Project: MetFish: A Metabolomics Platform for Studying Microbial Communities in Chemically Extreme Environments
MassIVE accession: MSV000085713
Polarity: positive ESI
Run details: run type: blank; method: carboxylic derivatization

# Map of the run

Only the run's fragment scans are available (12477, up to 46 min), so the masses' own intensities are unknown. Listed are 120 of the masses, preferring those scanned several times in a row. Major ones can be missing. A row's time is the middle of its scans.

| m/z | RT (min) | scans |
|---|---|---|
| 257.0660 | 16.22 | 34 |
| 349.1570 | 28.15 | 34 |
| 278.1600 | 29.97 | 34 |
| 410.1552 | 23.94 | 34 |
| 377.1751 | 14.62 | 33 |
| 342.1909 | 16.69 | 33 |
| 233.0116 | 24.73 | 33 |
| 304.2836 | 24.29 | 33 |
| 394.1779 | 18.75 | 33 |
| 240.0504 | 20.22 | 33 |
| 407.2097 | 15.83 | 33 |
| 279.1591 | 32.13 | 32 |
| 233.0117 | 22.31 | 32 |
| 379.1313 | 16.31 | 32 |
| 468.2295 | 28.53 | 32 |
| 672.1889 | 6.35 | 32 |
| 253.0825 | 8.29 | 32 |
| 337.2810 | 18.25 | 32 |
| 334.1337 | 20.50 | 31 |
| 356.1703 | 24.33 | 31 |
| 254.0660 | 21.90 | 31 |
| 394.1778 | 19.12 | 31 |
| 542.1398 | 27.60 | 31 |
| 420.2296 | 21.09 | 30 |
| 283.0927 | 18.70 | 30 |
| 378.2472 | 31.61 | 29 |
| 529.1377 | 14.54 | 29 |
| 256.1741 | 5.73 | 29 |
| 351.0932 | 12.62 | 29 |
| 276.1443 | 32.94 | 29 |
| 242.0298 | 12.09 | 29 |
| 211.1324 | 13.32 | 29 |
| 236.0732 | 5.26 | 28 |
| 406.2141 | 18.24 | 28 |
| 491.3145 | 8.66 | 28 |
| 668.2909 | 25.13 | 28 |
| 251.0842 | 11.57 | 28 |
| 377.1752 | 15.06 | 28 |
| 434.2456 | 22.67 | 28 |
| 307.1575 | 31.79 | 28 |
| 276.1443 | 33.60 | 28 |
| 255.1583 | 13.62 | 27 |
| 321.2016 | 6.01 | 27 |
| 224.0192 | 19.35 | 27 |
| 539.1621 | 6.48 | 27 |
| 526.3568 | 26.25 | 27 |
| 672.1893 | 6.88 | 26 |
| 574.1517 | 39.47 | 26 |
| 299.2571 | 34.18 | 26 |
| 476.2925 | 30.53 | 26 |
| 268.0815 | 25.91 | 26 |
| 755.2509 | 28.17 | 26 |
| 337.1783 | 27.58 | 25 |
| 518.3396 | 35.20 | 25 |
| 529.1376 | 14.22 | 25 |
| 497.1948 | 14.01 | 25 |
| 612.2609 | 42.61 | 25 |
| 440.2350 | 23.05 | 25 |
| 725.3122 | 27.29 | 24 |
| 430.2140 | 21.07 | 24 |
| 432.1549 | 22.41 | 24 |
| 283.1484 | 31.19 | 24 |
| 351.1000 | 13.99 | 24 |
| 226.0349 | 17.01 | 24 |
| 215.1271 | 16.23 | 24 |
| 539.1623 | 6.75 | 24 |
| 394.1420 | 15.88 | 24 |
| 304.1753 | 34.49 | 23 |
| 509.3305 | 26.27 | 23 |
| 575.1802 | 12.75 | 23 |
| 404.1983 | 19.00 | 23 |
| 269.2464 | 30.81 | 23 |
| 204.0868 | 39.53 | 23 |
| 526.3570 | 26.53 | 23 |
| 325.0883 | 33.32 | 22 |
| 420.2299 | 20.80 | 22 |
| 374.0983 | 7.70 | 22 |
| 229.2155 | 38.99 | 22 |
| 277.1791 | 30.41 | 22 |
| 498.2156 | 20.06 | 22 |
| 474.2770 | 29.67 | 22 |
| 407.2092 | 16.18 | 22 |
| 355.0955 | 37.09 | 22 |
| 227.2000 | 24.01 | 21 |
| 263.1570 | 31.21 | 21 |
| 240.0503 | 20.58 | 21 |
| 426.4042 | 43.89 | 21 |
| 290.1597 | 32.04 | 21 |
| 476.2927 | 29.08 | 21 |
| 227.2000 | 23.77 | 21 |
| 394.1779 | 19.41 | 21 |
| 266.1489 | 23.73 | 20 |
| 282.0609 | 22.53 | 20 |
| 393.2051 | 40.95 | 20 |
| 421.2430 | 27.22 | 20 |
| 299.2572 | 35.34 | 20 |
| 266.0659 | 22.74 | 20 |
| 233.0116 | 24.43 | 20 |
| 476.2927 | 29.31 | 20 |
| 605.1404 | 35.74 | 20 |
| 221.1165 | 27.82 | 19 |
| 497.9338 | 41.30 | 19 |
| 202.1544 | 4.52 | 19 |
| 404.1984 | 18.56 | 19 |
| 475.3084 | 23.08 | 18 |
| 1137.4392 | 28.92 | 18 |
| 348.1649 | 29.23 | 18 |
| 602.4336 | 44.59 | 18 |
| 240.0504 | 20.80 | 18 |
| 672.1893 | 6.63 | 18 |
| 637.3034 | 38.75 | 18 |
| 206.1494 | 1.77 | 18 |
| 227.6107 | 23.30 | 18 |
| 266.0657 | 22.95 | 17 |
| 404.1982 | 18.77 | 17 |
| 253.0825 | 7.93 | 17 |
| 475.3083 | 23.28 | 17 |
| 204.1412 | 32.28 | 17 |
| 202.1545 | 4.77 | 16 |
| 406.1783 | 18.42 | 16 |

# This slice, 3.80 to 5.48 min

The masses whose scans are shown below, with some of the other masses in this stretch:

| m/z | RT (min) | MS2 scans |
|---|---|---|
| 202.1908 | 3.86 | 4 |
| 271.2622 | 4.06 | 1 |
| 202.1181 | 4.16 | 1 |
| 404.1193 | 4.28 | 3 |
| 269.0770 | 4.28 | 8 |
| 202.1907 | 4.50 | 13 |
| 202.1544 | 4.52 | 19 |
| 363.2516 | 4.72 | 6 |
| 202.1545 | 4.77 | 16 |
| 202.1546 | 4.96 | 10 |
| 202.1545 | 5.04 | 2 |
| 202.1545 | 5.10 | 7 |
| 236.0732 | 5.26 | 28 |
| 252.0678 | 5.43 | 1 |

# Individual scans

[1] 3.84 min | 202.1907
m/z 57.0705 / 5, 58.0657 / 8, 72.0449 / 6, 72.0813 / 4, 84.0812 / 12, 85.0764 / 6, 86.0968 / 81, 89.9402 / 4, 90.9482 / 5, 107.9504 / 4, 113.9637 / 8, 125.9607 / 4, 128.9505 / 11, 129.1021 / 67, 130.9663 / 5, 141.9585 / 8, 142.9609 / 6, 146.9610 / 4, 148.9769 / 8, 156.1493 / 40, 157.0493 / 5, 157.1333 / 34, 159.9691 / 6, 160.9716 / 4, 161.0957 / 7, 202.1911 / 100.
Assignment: Best ion formula, uncertain: C10H24N3O+. (p = 0.81).
Peaks:
  202.1911: C10H24N3O+ (precursor)
  157.1333: C8H17N2O+
  156.1493: C8H18N3+
  129.1021: C6H13N2O+
  86.0968: C5H12N+
  85.0764: C4H9N2+
  84.0812: C5H10N+
  72.0813: C4H10N+
  72.0449: C3H6NO+
  58.0657: C3H8N+
  57.0705: C4H9+

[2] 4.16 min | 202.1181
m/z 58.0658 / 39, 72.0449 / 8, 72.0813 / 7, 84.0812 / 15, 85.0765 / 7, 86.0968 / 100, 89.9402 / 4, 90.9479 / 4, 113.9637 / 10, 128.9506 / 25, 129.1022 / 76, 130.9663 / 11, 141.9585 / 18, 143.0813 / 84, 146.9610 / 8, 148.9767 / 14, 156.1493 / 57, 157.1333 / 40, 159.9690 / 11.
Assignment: Best ion formula, uncertain: C8H16N3O3+. (p = 0.80).
Peaks:
  143.0813: C6H11N2O2+
  129.1022: C6H13N2O+
  86.0968: C5H12N+
  85.0765: C4H9N2+
  84.0812: C5H10N+
  72.0813: C4H10N+
  72.0449: C3H6NO+
  58.0658: C3H8N+

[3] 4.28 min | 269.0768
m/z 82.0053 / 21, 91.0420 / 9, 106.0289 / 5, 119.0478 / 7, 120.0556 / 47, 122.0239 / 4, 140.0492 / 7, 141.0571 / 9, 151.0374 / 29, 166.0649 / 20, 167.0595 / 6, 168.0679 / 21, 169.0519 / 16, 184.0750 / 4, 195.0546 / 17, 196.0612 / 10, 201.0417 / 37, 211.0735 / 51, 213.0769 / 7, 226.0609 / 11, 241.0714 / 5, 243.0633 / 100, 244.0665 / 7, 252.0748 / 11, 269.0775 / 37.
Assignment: Reads as calcium adduct ion (CaC8H18N2O4Na+). (p = 0.61)

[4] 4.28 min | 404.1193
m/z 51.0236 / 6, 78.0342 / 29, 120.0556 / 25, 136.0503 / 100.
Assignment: Low-mass fragments fit 120.0556 C6H6N3+, 78.0342 C5H4N+, 51.0236 C4H3+. Tentative formulas, best first: C17H18N5O7+ 0.29. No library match.

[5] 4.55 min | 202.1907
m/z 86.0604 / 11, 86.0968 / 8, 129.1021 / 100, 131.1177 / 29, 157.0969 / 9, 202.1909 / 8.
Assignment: Composition C10H24N3O+; not identified further. (p = 0.97).
Peaks:
  202.1909: C10H24N3O+ (precursor)
  131.1177: C6H15N2O+
  129.1021: C6H13N2O+
  86.0968: C5H12N+
  86.0604: C4H8NO+

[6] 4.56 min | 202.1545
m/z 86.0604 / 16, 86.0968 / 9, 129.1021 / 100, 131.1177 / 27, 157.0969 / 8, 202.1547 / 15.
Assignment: Composition C9H20N3O2+; not identified further. (p = 1.00).
Peaks:
  202.1547: C9H20N3O2+ (precursor)
  157.0969: C7H13N2O2+
  131.1177: C6H15N2O+
  129.1021: C6H13N2O+
  86.0968: C5H12N+
  86.0604: C4H8NO+

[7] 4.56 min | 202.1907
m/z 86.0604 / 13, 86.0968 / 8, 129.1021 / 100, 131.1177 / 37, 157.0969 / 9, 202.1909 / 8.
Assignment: Composition C10H24N3O+; not identified further. (p = 0.97).
Peaks:
  202.1909: C10H24N3O+ (precursor)
  131.1177: C6H15N2O+
  129.1021: C6H13N2O+
  86.0968: C5H12N+
  86.0604: C4H8NO+

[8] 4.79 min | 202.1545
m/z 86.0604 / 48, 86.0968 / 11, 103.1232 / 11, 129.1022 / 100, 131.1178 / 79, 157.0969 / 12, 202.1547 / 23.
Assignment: Ion C9H20N3O2+, likely [M+H]+ of C9H19N3O2; structure open. (p = 0.74).
Possible structures for C9H19N3O2 [M+H]+ (probability):
  0.25 N-[3-(dimethylamino)propyl]-N-(ethylcarbamoyl)formamide, CCNC(=O)N(C=O)CCCN(C)C
  0.75 something else
Peaks:
  202.1547: C9H20N3O2+ (precursor)
  157.0969: C7H13N2O2+
  131.1178: C6H15N2O+
  129.1022: C6H13N2O+
  103.1232: C5H15N2+
  86.0968: C5H12N+
  86.0604: C4H8NO+

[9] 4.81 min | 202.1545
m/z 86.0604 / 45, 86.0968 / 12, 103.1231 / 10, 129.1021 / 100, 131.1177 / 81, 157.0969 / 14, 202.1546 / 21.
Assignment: Ion C9H20N3O2+, likely [M+H]+ of C9H19N3O2; structure open. (p = 0.74).
Possible structures for C9H19N3O2 [M+H]+ (probability):
  0.25 N-[3-(dimethylamino)propyl]-N-(ethylcarbamoyl)formamide, CCNC(=O)N(C=O)CCCN(C)C
  0.75 something else
Peaks:
  202.1546: C9H20N3O2+ (precursor)
  157.0969: C7H13N2O2+
  131.1177: C6H15N2O+
  129.1021: C6H13N2O+
  103.1231: C5H15N2+
  86.0968: C5H12N+
  86.0604: C4H8NO+

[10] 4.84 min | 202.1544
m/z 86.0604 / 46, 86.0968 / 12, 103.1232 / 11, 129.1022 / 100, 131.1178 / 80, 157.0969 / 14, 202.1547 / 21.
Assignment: Ion C9H20N3O2+, likely [M+H]+ of C9H19N3O2; structure open. (p = 0.74).
Possible structures for C9H19N3O2 [M+H]+ (probability):
  0.25 N-[3-(dimethylamino)propyl]-N-(ethylcarbamoyl)formamide, CCNC(=O)N(C=O)CCCN(C)C
  0.75 something else
Peaks:
  202.1547: C9H20N3O2+ (precursor)
  157.0969: C7H13N2O2+
  131.1178: C6H15N2O+
  129.1022: C6H13N2O+
  103.1232: C5H15N2+
  86.0968: C5H12N+
  86.0604: C4H8NO+

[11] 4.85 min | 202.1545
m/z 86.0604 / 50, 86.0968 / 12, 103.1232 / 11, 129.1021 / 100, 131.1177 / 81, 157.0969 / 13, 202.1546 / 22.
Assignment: Ion C9H20N3O2+, likely [M+H]+ of C9H19N3O2; structure open. (p = 0.74).
Possible structures for C9H19N3O2 [M+H]+ (probability):
  0.25 N-[3-(dimethylamino)propyl]-N-(ethylcarbamoyl)formamide, CCNC(=O)N(C=O)CCCN(C)C
  0.75 something else
Peaks:
  202.1546: C9H20N3O2+ (precursor)
  157.0969: C7H13N2O2+
  131.1177: C6H15N2O+
  129.1021: C6H13N2O+
  103.1232: C5H15N2+
  86.0968: C5H12N+
  86.0604: C4H8NO+

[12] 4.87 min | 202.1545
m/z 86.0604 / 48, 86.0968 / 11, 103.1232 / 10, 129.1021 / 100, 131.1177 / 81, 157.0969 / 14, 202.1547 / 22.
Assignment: Ion C9H20N3O2+, likely [M+H]+ of C9H19N3O2; structure open. (p = 0.74).
Possible structures for C9H19N3O2 [M+H]+ (probability):
  0.25 N-[3-(dimethylamino)propyl]-N-(ethylcarbamoyl)formamide, CCNC(=O)N(C=O)CCCN(C)C
  0.75 something else
Peaks:
  202.1547: C9H20N3O2+ (precursor)
  157.0969: C7H13N2O2+
  131.1177: C6H15N2O+
  129.1021: C6H13N2O+
  103.1232: C5H15N2+
  86.0968: C5H12N+
  86.0604: C4H8NO+

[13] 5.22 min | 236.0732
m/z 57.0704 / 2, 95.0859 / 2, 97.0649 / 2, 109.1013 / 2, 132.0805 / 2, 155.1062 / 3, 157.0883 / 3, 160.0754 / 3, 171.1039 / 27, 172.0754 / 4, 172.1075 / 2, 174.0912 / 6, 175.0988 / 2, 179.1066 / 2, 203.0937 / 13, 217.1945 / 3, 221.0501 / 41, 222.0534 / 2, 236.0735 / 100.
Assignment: Composition C12H14NO2S+; not identified further. (p = 1.00).
Peaks:
  236.0735: C12H14NO2S+ (precursor)
  221.0501: C11H11NO2S+•
  203.0937: C12H13NO2+•
  174.0912: C11H12NO+
  172.0754: C11H10NO+
  171.1039: C12H13N+•
  160.0754: C10H10NO+
  132.0805: C9H10N+
  97.0649: C6H9O+
  95.0859: C7H11+
  57.0704: C4H9+

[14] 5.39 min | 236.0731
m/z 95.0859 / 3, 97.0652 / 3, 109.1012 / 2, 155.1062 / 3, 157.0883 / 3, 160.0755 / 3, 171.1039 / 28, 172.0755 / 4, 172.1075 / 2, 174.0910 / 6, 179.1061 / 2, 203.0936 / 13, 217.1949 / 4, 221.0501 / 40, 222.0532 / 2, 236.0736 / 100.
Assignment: Composition C12H14NO2S+; not identified further. (p = 1.00).
Peaks:
  236.0736: C12H14NO2S+ (precursor)
  221.0501: C11H11NO2S+•
  203.0936: C12H13NO2+•
  174.0910: C11H12NO+
  172.0755: C11H10NO+
  171.1039: C12H13N+•
  160.0755: C10H10NO+
  97.0652: C6H9O+
  95.0859: C7H11+

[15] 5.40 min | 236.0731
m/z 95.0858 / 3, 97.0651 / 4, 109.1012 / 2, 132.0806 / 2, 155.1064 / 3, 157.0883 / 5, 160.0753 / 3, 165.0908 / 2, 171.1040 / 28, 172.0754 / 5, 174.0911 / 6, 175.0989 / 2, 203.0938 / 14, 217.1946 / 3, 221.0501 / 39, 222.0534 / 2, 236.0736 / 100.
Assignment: Tentatively 5-(dimethylamino)naphthalene-1-sulfinic acid, CN(C)c1cccc2c(S(=O)O)cccc12 (C12H13NO2S, [M+H]+). (p = 0.53).
Possible structures for C12H13NO2S [M+H]+ (probability):
  0.53 5-(dimethylamino)naphthalene-1-sulfinic acid, CN(C)c1cccc2c(S(=O)O)cccc12
  0.47 something else
Peaks:
  236.0736: C12H14NO2S+ (precursor)
  221.0501: C11H11NO2S+•
  203.0938: C12H13NO2+•
  174.0911: C11H12NO+
  172.0754: C11H10NO+
  171.1040: C12H13N+•
  165.0908: C10H13O2+
  160.0753: C10H10NO+
  157.0883: C11H11N+•
  132.0806: C9H10N+
  97.0651: C6H9O+
  95.0858: C7H11+

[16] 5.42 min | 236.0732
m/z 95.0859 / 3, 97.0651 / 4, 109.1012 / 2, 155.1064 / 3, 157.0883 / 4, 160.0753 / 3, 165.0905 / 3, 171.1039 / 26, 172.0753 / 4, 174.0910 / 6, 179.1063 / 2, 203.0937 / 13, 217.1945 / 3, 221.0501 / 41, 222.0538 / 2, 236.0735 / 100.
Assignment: Tentatively 5-(dimethylamino)naphthalene-1-sulfinic acid, CN(C)c1cccc2c(S(=O)O)cccc12 (C12H13NO2S, [M+H]+). (p = 0.52).
Possible structures for C12H13NO2S [M+H]+ (probability):
  0.52 5-(dimethylamino)naphthalene-1-sulfinic acid, CN(C)c1cccc2c(S(=O)O)cccc12
  0.48 something else
Peaks:
  236.0735: C12H14NO2S+ (precursor)
  221.0501: C11H11NO2S+•
  203.0937: C12H13NO2+•
  174.0910: C11H12NO+
  172.0753: C11H10NO+
  171.1039: C12H13N+•
  165.0905: C10H13O2+
  160.0753: C10H10NO+
  97.0651: C6H9O+
  95.0859: C7H11+

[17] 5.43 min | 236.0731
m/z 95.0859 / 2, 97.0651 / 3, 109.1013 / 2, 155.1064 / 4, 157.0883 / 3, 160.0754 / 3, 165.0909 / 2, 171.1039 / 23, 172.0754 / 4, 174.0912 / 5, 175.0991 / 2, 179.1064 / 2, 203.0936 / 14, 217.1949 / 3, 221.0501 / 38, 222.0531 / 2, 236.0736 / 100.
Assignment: Tentatively 5-(dimethylamino)naphthalene-1-sulfinic acid, CN(C)c1cccc2c(S(=O)O)cccc12 (C12H13NO2S, [M+H]+). (p = 0.52).
Possible structures for C12H13NO2S [M+H]+ (probability):
  0.52 5-(dimethylamino)naphthalene-1-sulfinic acid, CN(C)c1cccc2c(S(=O)O)cccc12
  0.48 something else
Peaks:
  236.0736: C12H14NO2S+ (precursor)
  221.0501: C11H11NO2S+•
  203.0936: C12H13NO2+•
  174.0912: C11H12NO+
  172.0754: C11H10NO+
  171.1039: C12H13N+•
  165.0909: C10H13O2+
  160.0754: C10H10NO+
  97.0651: C6H9O+
  95.0859: C7H11+

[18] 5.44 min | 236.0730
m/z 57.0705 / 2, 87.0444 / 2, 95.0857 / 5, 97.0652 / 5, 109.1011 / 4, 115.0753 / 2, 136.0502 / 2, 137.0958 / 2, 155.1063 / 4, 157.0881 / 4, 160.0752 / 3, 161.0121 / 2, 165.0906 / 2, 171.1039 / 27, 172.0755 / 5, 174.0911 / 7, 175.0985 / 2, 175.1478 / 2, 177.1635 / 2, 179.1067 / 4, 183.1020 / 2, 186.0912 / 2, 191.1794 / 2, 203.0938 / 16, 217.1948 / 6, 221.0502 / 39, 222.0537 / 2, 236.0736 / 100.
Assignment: Composition C12H14NO2S+; not identified further. (p = 1.00).
Peaks:
  236.0736: C12H14NO2S+ (precursor)
  221.0502: C11H11NO2S+•
  203.0938: C12H13NO2+•
  186.0912: C12H12NO+
  174.0911: C11H12NO+
  172.0755: C11H10NO+
  171.1039: C12H13N+•
  165.0906: C10H13O2+
  160.0752: C10H10NO+
  157.0881: C11H11N+•
  137.0958: C9H13O+
  115.0753: C6H11O2+
  97.0652: C6H9O+
  95.0857: C7H11+
  87.0444: C4H7O2+
  57.0705: C4H9+

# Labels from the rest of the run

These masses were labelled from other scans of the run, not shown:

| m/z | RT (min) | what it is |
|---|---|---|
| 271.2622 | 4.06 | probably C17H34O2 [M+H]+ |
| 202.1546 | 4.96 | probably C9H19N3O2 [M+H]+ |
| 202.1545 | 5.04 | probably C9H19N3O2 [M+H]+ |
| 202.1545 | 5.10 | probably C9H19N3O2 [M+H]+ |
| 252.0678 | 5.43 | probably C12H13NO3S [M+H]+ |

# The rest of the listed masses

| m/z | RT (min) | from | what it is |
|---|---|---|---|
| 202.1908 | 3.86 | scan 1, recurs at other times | tentatively C10H24N3O+ (perhaps background, or a peak's tail) |
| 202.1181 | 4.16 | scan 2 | tentatively C8H16N3O3+ |
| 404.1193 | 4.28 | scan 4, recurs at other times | no label (perhaps background, or a peak's tail) |
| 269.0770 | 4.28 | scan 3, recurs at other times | probably a calcium adduct ion (perhaps background, or a peak's tail) |
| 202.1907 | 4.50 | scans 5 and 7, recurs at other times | C10H24N3O+ (perhaps background, or a peak's tail) |
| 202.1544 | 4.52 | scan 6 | C9H20N3O2+ |
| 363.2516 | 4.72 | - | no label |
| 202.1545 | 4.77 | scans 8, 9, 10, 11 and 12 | probably C9H19N3O2 [M+H]+ |
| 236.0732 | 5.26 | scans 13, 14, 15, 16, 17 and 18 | tentatively 5-(dimethylamino)naphthalene-1-sulfinic acid, C12H13NO2S [M+H]+ |